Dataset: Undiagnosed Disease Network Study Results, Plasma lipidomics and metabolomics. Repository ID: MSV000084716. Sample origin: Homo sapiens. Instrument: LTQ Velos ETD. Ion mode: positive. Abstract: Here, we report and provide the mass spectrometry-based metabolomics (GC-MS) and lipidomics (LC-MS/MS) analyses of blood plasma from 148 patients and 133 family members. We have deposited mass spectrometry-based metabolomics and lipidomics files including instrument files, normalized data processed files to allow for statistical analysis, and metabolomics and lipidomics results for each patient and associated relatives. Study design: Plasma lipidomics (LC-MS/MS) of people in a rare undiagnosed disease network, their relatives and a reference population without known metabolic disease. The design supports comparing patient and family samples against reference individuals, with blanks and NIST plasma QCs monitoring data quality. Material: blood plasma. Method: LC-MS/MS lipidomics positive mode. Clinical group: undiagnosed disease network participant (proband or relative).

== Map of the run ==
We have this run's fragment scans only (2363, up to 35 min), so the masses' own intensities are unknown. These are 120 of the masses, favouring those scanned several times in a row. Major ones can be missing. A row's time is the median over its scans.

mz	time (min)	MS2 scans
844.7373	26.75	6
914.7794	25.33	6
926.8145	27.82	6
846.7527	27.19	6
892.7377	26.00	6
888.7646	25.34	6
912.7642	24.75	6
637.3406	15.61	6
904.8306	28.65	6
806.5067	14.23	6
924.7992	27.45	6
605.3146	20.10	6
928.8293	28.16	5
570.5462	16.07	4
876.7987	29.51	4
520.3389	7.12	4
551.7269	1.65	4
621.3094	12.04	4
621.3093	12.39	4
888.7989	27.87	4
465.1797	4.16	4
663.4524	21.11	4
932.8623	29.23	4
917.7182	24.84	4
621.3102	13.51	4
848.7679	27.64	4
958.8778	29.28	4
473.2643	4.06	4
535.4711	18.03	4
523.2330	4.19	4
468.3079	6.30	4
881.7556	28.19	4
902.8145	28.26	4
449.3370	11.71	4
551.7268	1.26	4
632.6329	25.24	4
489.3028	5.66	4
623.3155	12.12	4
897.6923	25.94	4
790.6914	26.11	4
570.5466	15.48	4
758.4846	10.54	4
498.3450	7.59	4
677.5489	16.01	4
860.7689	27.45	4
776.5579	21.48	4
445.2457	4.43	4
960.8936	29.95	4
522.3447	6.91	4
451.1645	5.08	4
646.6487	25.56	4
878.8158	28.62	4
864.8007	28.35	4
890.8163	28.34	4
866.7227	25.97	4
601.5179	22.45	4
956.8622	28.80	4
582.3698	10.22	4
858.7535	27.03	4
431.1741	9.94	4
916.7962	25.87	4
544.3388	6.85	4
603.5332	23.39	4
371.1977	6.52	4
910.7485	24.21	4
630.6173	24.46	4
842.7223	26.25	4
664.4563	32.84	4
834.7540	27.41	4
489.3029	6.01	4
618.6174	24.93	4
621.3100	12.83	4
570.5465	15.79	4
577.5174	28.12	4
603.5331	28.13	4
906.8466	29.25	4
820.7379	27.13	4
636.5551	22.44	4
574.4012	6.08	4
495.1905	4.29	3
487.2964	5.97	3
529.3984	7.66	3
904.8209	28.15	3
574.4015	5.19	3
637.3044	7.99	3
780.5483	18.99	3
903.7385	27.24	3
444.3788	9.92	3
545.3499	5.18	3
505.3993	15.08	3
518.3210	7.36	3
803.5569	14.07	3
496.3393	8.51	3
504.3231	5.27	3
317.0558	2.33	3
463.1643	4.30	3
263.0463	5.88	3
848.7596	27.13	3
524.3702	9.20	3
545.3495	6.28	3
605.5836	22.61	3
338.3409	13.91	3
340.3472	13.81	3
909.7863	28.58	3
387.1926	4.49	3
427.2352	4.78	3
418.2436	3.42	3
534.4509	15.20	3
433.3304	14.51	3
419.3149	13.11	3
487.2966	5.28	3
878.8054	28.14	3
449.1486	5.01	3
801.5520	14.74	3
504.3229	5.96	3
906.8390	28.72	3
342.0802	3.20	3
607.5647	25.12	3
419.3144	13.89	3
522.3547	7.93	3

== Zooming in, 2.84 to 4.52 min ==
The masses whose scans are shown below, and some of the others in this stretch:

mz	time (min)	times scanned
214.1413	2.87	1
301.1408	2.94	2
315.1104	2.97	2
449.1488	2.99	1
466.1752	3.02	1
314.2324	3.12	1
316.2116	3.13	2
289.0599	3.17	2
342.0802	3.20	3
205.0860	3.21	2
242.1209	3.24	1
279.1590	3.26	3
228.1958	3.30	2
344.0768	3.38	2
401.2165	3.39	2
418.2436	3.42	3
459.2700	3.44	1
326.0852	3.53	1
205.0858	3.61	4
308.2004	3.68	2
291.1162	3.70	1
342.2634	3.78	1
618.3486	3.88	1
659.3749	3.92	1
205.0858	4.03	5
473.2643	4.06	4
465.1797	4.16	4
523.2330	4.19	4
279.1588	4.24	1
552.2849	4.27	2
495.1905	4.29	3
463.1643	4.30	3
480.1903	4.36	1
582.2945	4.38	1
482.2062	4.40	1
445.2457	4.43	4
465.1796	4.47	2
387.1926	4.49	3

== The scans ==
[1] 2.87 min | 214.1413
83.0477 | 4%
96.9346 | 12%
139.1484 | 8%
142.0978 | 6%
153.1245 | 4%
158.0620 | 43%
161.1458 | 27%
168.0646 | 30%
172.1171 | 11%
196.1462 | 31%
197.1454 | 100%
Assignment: Small ions: 142.0978 C6H12N3O+.

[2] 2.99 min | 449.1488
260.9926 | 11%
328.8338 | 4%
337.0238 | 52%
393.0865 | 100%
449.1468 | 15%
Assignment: Neutral losses: C4H8 to 393.0865. Tentative formulas, best first: C20H25N4O6S+, score 0.12.

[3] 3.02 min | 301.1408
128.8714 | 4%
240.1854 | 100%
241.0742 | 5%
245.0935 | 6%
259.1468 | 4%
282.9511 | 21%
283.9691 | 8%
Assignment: Ion formula C16H22NaO4+; adduct and structure open. This ion alone may not settle the call.

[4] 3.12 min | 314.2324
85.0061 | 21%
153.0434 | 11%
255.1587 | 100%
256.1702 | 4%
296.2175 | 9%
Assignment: Ion formula probably C17H32NO4+.
Peaks:
  255.1587: C14H23O4+

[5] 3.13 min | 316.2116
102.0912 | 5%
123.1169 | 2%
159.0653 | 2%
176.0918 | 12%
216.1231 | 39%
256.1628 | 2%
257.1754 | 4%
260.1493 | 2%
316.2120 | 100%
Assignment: Ion C16H30NO5+, likely [M+H]+ of C16H29NO5; structure open.
Chance of each structure for C16H29NO5 [M+H]+:
  COC(=O)CCC(=O)OCCN1C(C)(C)CC(O)CC1(C)C, p=0.37
  C=C(CC(=O)OC)OOCCN1C(C)(C)CC(O)CC1(C)C, p=0.17
  not listed, p=0.46
Peaks:
  102.0912: C5H12NO+
  123.1169: C9H15+
  159.0653: C7H11O4+
  176.0918: C7H14NO4+
  216.1231: C10H18NO4+
  257.1754: C14H25O4+
  260.1493: C12H22NO5+
  316.2120: precursor

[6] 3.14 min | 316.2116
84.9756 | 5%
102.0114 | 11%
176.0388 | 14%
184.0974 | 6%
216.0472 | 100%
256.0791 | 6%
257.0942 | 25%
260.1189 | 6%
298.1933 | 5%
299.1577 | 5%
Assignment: Ion formula probably C16H30NO5+. A better scan would help confirm this. Some main peaks are unassigned, so the spectrum may be mixed.

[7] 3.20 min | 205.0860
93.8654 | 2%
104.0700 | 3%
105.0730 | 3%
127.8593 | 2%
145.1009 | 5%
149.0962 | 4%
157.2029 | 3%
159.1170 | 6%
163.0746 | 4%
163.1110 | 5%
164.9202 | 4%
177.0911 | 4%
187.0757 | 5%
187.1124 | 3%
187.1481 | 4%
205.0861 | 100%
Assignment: Ion formula probably C12H13O3+. A better scan would help confirm this.

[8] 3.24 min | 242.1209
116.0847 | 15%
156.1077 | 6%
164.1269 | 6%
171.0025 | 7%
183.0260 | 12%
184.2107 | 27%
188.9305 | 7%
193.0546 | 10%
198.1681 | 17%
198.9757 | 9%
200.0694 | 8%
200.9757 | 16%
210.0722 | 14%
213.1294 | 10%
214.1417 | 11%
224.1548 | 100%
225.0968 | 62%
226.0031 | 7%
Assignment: Ion formula probably C12H20NO2S+. Some main peaks are unassigned, so the spectrum may be mixed.

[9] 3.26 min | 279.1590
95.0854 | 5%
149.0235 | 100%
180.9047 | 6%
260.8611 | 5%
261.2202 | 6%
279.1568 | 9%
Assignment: Level 3: C16H22O4 | [M+H]+ | Dibutyl phthalate or isomer | c1ccc(C(=O)OCCCC)c(C(=O)OCCCC)c1. Class: Benzenoids / Benzene and substituted derivatives.
Peaks:
  95.0854: C7H11+
  149.0235: C8H5O3+
  279.1568: precursor

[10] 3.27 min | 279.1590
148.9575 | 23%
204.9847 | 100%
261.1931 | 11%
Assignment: Ion formula C16H23O4+; adduct and structure open. A better scan would help confirm this. Some main peaks are unassigned, so the spectrum may be mixed.

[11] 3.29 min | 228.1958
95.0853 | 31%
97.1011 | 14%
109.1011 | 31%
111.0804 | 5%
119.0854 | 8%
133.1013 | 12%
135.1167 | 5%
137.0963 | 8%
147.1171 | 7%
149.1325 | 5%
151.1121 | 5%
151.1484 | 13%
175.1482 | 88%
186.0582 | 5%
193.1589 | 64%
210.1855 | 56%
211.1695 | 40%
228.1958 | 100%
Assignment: Ion formula C13H26NO2+; adduct and structure open. Likely class: Fatty Acyls.
Peaks:
  95.0853: C7H11+
  97.1011: C7H13+
  109.1011: C8H13+
  111.0804: C7H11O+
  119.0854: C9H11+
  133.1013: C10H13+
  135.1167: C10H15+
  147.1171: C11H15+
  149.1325: C11H17+
  151.1121: C10H15O+
  151.1484: C11H19+
  175.1482: C13H19+
  193.1589: C13H21O+
  210.1855: C13H24NO+
  211.1695: C13H23O2+
  228.1958: precursor

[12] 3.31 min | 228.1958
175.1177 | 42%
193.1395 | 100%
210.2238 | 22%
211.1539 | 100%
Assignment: Ion formula C13H26NO2+; adduct and structure open. A better scan would help confirm this. Some main peaks are unassigned, so the spectrum may be mixed.

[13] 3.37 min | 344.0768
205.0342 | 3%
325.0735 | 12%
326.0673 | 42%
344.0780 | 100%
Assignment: Neutral losses: H2O to 326.0673. Tentative formulas, best first: C15H14ClF3N3O+, score 0.43.

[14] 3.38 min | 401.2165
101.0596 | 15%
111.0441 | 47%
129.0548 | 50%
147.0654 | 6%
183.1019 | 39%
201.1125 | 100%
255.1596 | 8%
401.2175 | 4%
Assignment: Ion formula C20H33O8+; adduct and structure open. Likely class: Carboxylic acids and derivatives.
Peaks:
  101.0596: C5H9O2+
  111.0441: C6H7O2+
  129.0548: C6H9O3+
  147.0654: C6H11O4+
  183.1019: C10H15O3+
  201.1125: C10H17O4+
  255.1596: C14H23O4+
  401.2175: precursor

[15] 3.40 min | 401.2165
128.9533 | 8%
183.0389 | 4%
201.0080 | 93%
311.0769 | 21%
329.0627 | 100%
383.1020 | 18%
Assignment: Ion formula C20H33O8+; adduct and structure open. A better scan would help confirm this. Some main peaks are unassigned, so the spectrum may be mixed.

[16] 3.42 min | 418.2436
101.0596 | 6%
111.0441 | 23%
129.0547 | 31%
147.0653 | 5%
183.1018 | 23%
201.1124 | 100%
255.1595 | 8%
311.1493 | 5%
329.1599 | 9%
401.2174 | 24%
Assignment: C20H32O8, [M+NH4]+: (AA-BD)2 cylic or an isomer (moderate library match). O=C1CCCCC(=O)OCCCCOC(=O)CCCCC(=O)OCCCCO1.
Peaks:
  101.0596: C5H9O2+
  111.0441: C6H7O2+
  129.0547: C6H9O3+
  147.0653: C6H11O4+
  183.1018: C10H15O3+
  201.1124: C10H17O4+
  255.1595: C14H23O4+
  401.2174: C20H33O8+

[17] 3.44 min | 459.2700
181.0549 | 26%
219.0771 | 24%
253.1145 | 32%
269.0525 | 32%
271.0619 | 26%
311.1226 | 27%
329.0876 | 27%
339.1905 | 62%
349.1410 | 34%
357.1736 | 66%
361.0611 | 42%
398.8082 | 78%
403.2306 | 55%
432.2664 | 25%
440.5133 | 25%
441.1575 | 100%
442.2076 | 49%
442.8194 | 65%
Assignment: Ion formula probably C22H39N2O8+. This ion alone may not settle the call. Some main peaks are unassigned, so the spectrum may be mixed.

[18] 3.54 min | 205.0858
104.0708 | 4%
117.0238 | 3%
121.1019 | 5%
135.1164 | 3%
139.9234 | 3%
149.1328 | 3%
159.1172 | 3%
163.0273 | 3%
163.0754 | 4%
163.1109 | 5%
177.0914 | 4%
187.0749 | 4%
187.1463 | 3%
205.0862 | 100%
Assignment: Ion formula probably C12H13O3+. A better scan would help confirm this.

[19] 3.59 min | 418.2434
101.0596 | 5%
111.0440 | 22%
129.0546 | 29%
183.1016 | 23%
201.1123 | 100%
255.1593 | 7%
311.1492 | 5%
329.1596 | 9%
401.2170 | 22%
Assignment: Level 3: C20H32O8 | [M+NH4]+ | (AA-BD)2 cylic or isomer | C1CCCOC(=O)CCCCC(=O)OCCCCOC(=O)CCCCC(=O)O1.
Peaks:
  101.0596: C5H9O2+
  111.0440: C6H7O2+
  129.0546: C6H9O3+
  183.1016: C10H15O3+
  201.1123: C10H17O4+
  255.1593: C14H23O4+
  401.2170: C20H33O8+

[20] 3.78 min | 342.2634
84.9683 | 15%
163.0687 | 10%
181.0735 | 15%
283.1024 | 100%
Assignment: Ion formula probably C19H36NO4+. A better scan would help confirm this. Some main peaks are unassigned, so the spectrum may be mixed.

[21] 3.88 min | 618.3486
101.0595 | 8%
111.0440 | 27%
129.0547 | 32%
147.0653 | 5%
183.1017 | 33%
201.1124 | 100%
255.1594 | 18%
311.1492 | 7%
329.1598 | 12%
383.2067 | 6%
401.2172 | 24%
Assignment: [M+NH4]+ of C30H48O12, probably (AA-BD)3 cyclic, O=C1CCCCC(=O)OCCCCOC(=O)CCCCC(=O)OCCCCOC(=O)CCCCC(=O)OCCCCO1. Likely class: Carboxylic acids and derivatives.
Chance of each structure for C30H48O12 [M+NH4]+:
  (AA-BD)3 cyclic, O=C1CCCCC(=O)OCCCCOC(=O)CCCCC(=O)OCCCCOC(=O)CCCCC(=O)OCCCCO1, p=0.82
  not listed, p=0.18
Peaks:
  101.0595: C5H9O2+
  111.0440: C6H7O2+
  129.0547: C6H9O3+
  147.0653: C6H11O4+
  183.1017: C10H15O3+
  201.1124: C10H17O4+
  255.1594: C14H23O4+
  311.1492: C16H23O6+
  329.1598: C16H25O7+
  383.2067: C20H31O7+
  401.2172: C20H33O8+

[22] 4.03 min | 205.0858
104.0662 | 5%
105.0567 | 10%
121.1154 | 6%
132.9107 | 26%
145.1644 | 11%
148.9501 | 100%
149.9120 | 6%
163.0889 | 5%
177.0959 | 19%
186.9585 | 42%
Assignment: Ion formula probably C12H13O3+. A better scan would help confirm this. Some main peaks are unassigned, so the spectrum may be mixed.

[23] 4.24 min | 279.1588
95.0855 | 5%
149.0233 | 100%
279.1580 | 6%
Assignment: [M+H]+ of C16H22O4; a weak lead is Dibutyl phthalate, CCCCOC(=O)c1ccccc1C(=O)OCCCC or something close to it. Likely class: Benzene and substituted derivatives.
Peaks:
  95.0855: C7H11+
  149.0233: C8H5O3+
  279.1580: precursor

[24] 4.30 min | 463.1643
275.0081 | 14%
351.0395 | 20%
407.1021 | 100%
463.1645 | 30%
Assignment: Neutral losses: C4H8 to 407.1021. Tentative formulas, best first: C29H23N2O4+, score 0.46.

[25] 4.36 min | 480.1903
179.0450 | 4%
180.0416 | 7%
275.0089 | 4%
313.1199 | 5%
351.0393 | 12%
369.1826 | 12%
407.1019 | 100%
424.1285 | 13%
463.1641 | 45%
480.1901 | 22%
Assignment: Neutral losses: NH3 to 463.1641, C4H8 to 424.1285. Tentative formulas, best first: C29H26N3O4+, score 0.74. Assuming C29H26N3O4+: assigned product ions: 463.1641 C29H23N2O4+, 424.1285 C25H18N3O4+, 407.1019 C25H15N2O4+, 179.0450 C8H7N2O3+.

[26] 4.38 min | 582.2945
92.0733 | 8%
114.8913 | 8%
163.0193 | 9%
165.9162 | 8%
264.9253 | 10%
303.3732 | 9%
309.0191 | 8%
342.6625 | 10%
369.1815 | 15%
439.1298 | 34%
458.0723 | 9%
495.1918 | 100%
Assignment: Tentative formulas, best first: C35H40N3O5+, score 0.10.

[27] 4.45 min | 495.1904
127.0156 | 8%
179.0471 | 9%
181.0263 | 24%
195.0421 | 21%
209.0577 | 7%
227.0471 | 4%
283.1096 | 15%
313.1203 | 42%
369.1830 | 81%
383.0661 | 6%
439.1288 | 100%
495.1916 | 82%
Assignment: Neutral losses: C4H8 to 439.1288. Tentative formulas, best first: C21H37O9P2+, score 0.82. The first would be C21H36O9P2 as [M+H]+. Assuming C21H37O9P2+: assigned ions: 439.1288 C17H29O9P2+, 383.0661 C13H21O9P2+, 369.1830 C19H30O5P+, 313.1203 C15H22O5P+, 283.1096 C14H20O4P+, 227.0471 C10H12O4P+, 209.0577 C7H14O5P+, 195.0421 C6H12O5P+, 181.0263 C5H10O5P+, 179.0471 C6H12O4P+, 127.0156 C2H8O4P+.

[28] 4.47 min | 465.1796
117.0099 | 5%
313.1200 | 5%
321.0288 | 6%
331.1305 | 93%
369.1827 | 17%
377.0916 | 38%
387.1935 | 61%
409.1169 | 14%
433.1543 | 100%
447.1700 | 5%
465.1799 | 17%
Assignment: Neutral losses: CH4O to 433.1543, C4H8 to 409.1169. Tentative formulas, best first: C20H35O8P2+, score 0.60. The first would be C20H34O8P2 as [M+H]+. Assuming C20H35O8P2+: fragment formulas: 447.1700 C20H33O7P2+, 433.1543 C19H31O7P2+, 409.1169 C16H27O8P2+, 377.0916 C15H23O7P2+, 369.1827 C19H30O5P+, 321.0288 C11H15O7P2+, 313.1200 C15H22O5P+.

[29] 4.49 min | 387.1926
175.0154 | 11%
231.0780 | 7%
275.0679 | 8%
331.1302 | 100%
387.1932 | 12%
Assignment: Neutral losses: C4H8 to 331.1302. Tentative formulas, best first: C19H32O6P+, score 0.56; C24H28NaO3+, score 0.09. Assuming C19H32O6P+: assigned product ions: 331.1302 C15H24O6P+, 275.0679 C11H16O6P+, 231.0780 C10H16O4P+, 175.0154 C6H8O4P+.

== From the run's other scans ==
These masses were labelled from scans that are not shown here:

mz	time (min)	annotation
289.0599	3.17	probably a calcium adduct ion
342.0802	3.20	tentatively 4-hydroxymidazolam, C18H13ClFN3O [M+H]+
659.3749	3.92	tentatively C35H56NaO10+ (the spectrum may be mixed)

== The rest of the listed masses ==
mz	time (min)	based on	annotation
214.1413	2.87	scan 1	unlabelled
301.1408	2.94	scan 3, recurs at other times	probably C16H22NaO4+ (perhaps background, or a peak's tail)
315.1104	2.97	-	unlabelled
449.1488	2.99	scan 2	unlabelled
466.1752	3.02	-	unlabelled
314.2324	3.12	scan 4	tentatively C17H32NO4+
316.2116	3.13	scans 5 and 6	probably C16H29NO5 [M+H]+
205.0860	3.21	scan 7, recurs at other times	tentatively C12H13O3+ (perhaps background, or a peak's tail)
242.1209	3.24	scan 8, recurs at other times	tentatively C12H20NO2S+ (the spectrum may be mixed) (perhaps background, or a peak's tail)
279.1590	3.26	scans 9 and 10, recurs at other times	tentatively Dibutyl phthalate or an isomer, C16H22O4 [M+H]+, usually a lab contaminant (perhaps background, or a peak's tail)
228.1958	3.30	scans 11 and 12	C13H26NO2+
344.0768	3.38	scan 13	unlabelled
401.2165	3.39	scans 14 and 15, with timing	probably [M+H]+ of the molecule that gives 418.2436 (tentatively (AA-BD)2 cylic or an isomer), usually a lab contaminant
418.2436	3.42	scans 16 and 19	tentatively (AA-BD)2 cylic or an isomer, C20H32O8 [M+NH4]+, usually a lab contaminant
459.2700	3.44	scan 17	tentatively C22H39N2O8+ (the spectrum may be mixed)
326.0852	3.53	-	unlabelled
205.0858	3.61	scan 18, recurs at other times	tentatively C12H13O3+ (perhaps background, or a peak's tail)
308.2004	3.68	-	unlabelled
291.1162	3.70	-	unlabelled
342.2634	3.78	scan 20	tentatively C19H36NO4+ (the spectrum may be mixed)
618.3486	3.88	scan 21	likely (AA-BD)3 cyclic, C30H48O12 [M+NH4]+, usually a lab contaminant
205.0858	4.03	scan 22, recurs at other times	tentatively C12H13O3+ (the spectrum may be mixed) (perhaps background, or a peak's tail)
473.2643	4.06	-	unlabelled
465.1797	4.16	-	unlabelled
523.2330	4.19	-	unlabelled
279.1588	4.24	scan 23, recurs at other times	tentatively Dibutyl phthalate or an isomer, C16H22O4 [M+H]+, usually a lab contaminant (perhaps background, or a peak's tail)
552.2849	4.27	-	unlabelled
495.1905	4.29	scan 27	unlabelled
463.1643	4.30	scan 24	unlabelled
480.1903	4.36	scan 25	unlabelled
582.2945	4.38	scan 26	unlabelled
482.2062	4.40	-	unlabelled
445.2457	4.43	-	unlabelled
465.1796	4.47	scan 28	unlabelled
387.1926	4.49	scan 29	unlabelled

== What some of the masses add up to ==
- At 3.42 min, 2 masses probably come from one molecule, tentatively (AA-BD)2 cylic or an isomer (C20H32O8), usually a lab contaminant: 418.2436 [M+NH4]+ and 401.2165 [M+H]+.